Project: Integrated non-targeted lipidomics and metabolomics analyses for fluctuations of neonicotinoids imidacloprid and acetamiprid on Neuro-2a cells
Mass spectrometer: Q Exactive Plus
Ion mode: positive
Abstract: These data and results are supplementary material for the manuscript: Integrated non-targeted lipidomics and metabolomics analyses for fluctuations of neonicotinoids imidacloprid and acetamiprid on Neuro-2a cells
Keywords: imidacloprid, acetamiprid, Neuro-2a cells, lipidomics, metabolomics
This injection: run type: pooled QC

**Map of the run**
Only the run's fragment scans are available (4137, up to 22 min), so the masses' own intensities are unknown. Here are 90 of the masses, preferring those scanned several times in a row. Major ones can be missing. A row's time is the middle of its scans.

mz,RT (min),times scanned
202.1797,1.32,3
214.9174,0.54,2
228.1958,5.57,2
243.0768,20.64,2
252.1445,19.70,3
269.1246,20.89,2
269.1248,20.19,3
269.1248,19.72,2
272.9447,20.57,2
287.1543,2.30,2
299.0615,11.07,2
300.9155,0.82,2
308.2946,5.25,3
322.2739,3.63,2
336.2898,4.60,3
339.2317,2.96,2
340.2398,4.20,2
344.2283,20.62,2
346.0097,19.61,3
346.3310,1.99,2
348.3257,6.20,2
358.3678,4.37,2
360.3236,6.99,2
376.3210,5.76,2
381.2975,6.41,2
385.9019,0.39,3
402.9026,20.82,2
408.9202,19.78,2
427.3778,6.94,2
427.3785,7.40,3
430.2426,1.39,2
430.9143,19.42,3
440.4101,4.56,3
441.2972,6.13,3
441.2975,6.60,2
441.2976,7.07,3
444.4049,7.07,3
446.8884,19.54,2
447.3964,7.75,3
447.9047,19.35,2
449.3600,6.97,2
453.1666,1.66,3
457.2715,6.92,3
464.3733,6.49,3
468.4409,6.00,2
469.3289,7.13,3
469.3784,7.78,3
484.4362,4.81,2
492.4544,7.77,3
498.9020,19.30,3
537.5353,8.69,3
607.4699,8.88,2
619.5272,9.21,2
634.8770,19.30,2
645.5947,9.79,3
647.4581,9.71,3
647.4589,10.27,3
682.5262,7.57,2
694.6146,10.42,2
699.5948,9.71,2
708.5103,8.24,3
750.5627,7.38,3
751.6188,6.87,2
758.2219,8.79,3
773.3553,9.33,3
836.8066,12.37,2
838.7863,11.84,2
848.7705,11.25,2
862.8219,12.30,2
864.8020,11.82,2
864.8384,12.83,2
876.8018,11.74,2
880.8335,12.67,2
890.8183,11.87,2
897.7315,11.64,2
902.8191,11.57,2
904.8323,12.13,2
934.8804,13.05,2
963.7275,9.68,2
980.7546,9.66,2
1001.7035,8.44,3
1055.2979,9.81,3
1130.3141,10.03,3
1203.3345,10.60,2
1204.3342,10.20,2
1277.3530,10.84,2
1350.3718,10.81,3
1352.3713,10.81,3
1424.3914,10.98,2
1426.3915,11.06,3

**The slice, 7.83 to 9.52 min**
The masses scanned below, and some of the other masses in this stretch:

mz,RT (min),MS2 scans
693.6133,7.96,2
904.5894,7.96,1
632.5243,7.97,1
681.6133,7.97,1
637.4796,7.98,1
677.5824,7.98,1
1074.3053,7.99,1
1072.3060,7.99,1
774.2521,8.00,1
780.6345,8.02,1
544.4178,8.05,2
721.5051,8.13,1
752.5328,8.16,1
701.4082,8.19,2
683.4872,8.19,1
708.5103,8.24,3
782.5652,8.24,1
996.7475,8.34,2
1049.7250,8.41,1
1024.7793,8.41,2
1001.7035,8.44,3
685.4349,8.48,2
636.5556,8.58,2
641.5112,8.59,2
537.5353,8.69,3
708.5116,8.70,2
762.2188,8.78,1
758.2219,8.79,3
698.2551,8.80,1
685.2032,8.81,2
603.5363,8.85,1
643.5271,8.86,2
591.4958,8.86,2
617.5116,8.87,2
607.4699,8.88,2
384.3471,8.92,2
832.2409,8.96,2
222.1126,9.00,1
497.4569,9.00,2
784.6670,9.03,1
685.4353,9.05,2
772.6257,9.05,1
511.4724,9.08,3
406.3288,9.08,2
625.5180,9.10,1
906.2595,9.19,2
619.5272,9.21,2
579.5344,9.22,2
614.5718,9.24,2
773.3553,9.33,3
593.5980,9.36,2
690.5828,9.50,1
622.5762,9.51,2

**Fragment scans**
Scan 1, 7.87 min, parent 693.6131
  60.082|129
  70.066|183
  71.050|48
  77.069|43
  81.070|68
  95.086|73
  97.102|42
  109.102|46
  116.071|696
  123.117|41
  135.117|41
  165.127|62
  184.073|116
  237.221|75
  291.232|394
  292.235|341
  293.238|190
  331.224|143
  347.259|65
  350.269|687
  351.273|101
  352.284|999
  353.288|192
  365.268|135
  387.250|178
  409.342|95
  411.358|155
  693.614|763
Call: Ranked ion formulas (unconfirmed): C42H81N2O5+ 0.77. Under C42H81N2O5+: assigned ions: 352.284 C21H38NO3+, 350.269 C21H36NO3+, 116.071 C5H10NO2+.

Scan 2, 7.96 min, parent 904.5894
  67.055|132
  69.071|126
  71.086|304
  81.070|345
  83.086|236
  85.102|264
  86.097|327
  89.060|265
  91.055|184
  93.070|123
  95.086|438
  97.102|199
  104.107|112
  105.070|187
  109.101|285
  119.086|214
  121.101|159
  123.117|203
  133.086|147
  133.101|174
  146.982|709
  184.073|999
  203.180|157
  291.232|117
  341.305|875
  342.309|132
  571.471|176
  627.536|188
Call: Fragments with one fitting formula: 109.101 C8H13+, 95.086 C7H11+, 86.097 C5H12N+, 81.070 C6H9+, 71.086 C5H11+.

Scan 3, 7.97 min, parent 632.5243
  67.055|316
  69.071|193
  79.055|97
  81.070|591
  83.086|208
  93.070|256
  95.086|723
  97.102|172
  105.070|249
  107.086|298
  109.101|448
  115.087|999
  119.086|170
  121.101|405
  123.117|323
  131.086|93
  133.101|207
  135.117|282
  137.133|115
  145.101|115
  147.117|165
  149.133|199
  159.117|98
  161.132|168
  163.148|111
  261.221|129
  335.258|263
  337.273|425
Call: The ion is C39H70NO5+. Estimated probability 1.00. Likely class: Glycerolipids.

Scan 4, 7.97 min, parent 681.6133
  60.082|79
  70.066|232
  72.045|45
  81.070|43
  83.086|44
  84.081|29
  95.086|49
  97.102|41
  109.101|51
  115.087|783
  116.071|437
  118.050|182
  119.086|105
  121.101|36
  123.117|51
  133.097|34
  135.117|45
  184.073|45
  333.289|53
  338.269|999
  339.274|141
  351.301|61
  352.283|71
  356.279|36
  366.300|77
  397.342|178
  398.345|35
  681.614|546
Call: Fragment formulas: 338.269 C20H36NO3+, 116.071 C5H10NO2+, 115.087 C5H11N2O+. C41H81N2O5+; most likely C41H80N2O5 as [M+H]+. No structure assigned. Estimated probability 0.92. Likely class: Carboxylic acids and derivatives.
Ranked candidates for C41H80N2O5 [M+H]+: 5-amino-2-(8-icosanoyloxyhexadecanoylamino)pentanoic acid, CCCCCCCCCCCCCCCCCCCC(=O)OC(CCCCCCCC)CCCCCCC(=O)NC(CCCN)C(=O)O 0.13; CCCCCCCCCCCCCCCCCC(=O)OC(CCCCCCCCC)CCCCCCCC(=O)NC(CCCN)C(=O)O 0.10; CCCCCCCCCCCCCCCCCC(=O)OC(CCCCCCCCCCCCCCC)CC(=O)NC(CCCN)C(=O)O 0.05; CCCCCCCCCCCCCCCCCCCCC(=O)OC(CCCCCCC)CCCCCCC(=O)NC(CCCN)C(=O)O 0.05; not listed 0.67

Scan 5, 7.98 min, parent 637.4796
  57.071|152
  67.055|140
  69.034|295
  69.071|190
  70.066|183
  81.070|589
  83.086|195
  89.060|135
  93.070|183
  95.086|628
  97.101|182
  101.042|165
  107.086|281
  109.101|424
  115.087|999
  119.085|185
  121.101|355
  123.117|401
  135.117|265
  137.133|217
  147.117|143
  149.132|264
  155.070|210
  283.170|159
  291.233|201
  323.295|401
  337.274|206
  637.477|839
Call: Fragments with one fitting formula: 121.101 C9H13+, 115.087 C5H11N2O+, 109.101 C8H13+, 95.086 C7H11+, 81.070 C6H9+.

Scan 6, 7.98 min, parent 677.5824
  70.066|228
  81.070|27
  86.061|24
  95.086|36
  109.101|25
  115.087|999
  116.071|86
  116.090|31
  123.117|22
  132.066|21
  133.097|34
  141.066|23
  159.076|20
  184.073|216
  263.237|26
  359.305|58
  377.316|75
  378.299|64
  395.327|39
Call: Assigned product ions: 116.071 C5H10NO2+, 115.087 C5H11N2O+, 70.066 C4H8N+. Tentatively CCCC=CCC=CCCCCCCCC(=O)OC(CCCCCCCCCCC)CCCCCCCC(=O)NC(CCCN)C(=O)O or a related isomer (C41H76N2O5, [M+H]+). Estimated probability 0.53.

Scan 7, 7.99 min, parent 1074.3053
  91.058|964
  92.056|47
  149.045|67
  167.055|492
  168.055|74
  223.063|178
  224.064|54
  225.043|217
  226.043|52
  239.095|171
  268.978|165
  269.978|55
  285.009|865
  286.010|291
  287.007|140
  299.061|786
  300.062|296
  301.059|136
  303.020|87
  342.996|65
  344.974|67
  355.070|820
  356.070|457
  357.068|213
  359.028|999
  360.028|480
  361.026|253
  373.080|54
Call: Likely siloxane background ion. Estimated probability 0.95.

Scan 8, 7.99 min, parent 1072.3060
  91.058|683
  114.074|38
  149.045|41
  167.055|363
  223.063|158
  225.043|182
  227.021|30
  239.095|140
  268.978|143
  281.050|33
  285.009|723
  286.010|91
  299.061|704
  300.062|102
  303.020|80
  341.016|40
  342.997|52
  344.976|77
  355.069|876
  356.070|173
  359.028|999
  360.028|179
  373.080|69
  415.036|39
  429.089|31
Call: Likely siloxane background ion. Estimated probability 0.95.

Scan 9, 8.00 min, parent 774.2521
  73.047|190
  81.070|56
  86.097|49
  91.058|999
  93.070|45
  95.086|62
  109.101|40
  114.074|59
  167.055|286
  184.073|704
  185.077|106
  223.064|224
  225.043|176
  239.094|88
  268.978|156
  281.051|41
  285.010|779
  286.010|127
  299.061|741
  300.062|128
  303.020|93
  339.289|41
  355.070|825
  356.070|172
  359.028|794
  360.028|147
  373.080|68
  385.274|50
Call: Likely siloxane background ion. Estimated probability 0.95.

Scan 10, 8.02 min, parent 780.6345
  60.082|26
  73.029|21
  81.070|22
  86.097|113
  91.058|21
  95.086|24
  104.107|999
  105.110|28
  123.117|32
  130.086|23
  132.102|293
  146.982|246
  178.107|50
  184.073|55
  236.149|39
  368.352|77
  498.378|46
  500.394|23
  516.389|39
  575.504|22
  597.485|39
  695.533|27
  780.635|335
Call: Best ion formula, uncertain: C46H86NO8+.

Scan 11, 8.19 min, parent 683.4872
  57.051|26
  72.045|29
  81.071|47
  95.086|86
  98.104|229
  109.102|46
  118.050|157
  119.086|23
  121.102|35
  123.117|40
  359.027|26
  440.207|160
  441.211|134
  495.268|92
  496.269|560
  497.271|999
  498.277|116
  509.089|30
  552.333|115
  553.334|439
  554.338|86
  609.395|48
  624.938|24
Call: Fragments with one fitting formula: 118.050 C4H8NO3+, 95.086 C7H11+.

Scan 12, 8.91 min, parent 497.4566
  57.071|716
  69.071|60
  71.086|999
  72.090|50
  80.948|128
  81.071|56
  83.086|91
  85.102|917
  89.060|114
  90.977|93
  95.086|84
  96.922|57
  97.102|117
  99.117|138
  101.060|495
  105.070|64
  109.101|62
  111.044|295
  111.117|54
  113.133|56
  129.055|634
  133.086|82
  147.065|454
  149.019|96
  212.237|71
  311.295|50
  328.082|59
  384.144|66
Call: Formula C31H60O4 ([M+H]+), rings plus double bonds: 2. No structure assigned.

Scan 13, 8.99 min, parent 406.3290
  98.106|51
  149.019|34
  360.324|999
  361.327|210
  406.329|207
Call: The ion is C23H45NNaO3+. This ion alone may not settle the call. Estimated probability 0.97.

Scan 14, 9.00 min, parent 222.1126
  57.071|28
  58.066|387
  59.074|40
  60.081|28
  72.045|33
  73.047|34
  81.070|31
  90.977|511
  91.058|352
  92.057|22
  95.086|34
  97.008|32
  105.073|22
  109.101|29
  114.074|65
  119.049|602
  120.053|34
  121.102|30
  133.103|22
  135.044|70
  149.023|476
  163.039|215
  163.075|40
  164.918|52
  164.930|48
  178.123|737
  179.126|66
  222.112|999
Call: The ion is C12H16NO3+. Estimated probability 1.00.
Ranked candidates for C12H16NO3 [M]+: C[N+](C)(C)CC(=O)c1ccc(C(=O)O)cc1 (in silico) 0.09; C[N+](C)(C)C(C(=O)O)C(=O)c1ccccc1 (in silico) 0.07; not listed 0.84

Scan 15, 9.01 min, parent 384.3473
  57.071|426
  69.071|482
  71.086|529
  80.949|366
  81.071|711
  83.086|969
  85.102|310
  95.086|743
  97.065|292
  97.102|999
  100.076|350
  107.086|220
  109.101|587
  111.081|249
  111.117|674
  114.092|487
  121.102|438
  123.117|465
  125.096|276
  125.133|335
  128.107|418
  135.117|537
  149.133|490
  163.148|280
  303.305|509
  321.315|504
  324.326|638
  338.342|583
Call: The ion is C23H46NO3+. Estimated probability 0.99.

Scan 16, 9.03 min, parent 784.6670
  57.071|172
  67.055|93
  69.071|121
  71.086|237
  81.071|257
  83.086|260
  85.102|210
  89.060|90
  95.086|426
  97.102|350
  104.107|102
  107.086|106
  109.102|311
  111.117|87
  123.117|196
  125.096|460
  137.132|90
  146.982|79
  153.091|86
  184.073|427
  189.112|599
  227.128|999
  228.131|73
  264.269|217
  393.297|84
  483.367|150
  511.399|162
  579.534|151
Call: Fragments with one fitting formula: 125.096 C8H13O+, 109.102 C8H13+, 97.102 C7H13+, 95.086 C7H11+, 83.086 C6H11+.

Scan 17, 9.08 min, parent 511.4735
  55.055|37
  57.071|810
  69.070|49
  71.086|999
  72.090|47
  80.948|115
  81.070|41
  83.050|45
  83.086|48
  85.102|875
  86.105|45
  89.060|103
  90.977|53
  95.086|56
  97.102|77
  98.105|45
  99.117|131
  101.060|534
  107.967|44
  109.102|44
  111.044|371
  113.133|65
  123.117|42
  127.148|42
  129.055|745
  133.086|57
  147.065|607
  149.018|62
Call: The ion is C32H63O4+. Estimated probability 0.98. Likely class: Fatty Acyls.

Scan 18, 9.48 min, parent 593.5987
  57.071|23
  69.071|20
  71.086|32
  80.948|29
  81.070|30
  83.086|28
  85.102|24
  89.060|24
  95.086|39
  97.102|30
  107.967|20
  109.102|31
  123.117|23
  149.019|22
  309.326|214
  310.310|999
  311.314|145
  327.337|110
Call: The ion is C38H77N2O2+.

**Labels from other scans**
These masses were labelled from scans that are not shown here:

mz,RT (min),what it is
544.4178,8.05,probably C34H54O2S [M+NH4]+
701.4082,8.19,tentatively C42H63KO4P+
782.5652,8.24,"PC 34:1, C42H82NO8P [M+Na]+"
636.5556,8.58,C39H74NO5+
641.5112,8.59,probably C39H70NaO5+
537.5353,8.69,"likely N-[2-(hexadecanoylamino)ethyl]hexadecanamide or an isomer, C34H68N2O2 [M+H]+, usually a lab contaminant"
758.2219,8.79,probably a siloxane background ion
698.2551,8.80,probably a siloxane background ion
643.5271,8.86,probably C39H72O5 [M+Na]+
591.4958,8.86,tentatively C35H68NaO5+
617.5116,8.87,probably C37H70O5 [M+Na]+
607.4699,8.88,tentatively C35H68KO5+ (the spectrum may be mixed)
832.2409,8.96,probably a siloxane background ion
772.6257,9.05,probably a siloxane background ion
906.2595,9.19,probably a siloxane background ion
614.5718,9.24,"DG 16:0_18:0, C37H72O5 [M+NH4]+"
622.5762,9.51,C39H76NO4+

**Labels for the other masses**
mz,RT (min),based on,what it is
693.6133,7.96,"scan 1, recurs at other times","unknown (perhaps background, or a peak's tail)"
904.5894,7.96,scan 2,unknown
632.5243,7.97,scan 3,C39H70NO5+
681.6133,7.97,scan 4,probably C41H80N2O5 [M+H]+
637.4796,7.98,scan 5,unknown
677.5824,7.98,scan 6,"tentatively CCCC=CCC=CCCCCCCCC(=O)OC(CCCCCCCCCCC)CCCCCCCC(=O)NC(CCCN)C(=O)O or an isomer, C41H76N2O5 [M+H]+"
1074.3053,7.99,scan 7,probably a siloxane background ion
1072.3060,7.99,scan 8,probably a siloxane background ion
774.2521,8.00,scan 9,probably a siloxane background ion
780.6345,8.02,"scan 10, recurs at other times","tentatively C46H86NO8+ (perhaps background, or a peak's tail)"
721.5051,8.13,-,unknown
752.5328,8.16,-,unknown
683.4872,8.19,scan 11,unknown
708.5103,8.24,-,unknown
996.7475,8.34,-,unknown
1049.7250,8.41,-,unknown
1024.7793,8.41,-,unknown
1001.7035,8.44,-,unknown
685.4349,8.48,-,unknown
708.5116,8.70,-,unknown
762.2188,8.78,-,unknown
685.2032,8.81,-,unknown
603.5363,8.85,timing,probably [M+H-H2O]+ of the molecule that gives 643.5271 (C39H72O5)
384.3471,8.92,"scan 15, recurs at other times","C23H46NO3+ (perhaps background, or a peak's tail)"
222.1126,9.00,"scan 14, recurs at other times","C12H16NO3+ (perhaps background, or a peak's tail)"
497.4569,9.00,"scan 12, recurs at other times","probably C31H60O4 [M+H]+ (perhaps background, or a peak's tail)"
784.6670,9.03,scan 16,unknown
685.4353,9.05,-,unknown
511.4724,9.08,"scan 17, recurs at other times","C32H63O4+ (perhaps background, or a peak's tail)"
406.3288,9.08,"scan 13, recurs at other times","probably C23H45NNaO3+ (perhaps background, or a peak's tail)"
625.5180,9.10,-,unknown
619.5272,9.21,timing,probably [M+Na]+ of the molecule that gives 614.5718 (DG 16:0_18:0)
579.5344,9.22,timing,probably [M+H-H2O]+ of the molecule that gives 614.5718 (DG 16:0_18:0)
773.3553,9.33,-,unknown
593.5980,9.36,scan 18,probably C38H77N2O2+
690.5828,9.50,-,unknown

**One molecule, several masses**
- At 8.86 min, 2 masses probably come from one molecule, C39H72O5: 643.5271 [M+Na]+ and 603.5363 [M+H-H2O]+.
- At 9.24 min, 3 masses probably come from one molecule, DG 16:0_18:0 (C37H72O5): 614.5718 [M+NH4]+, 619.5272 [M+Na]+ and 579.5344 [M+H-H2O]+.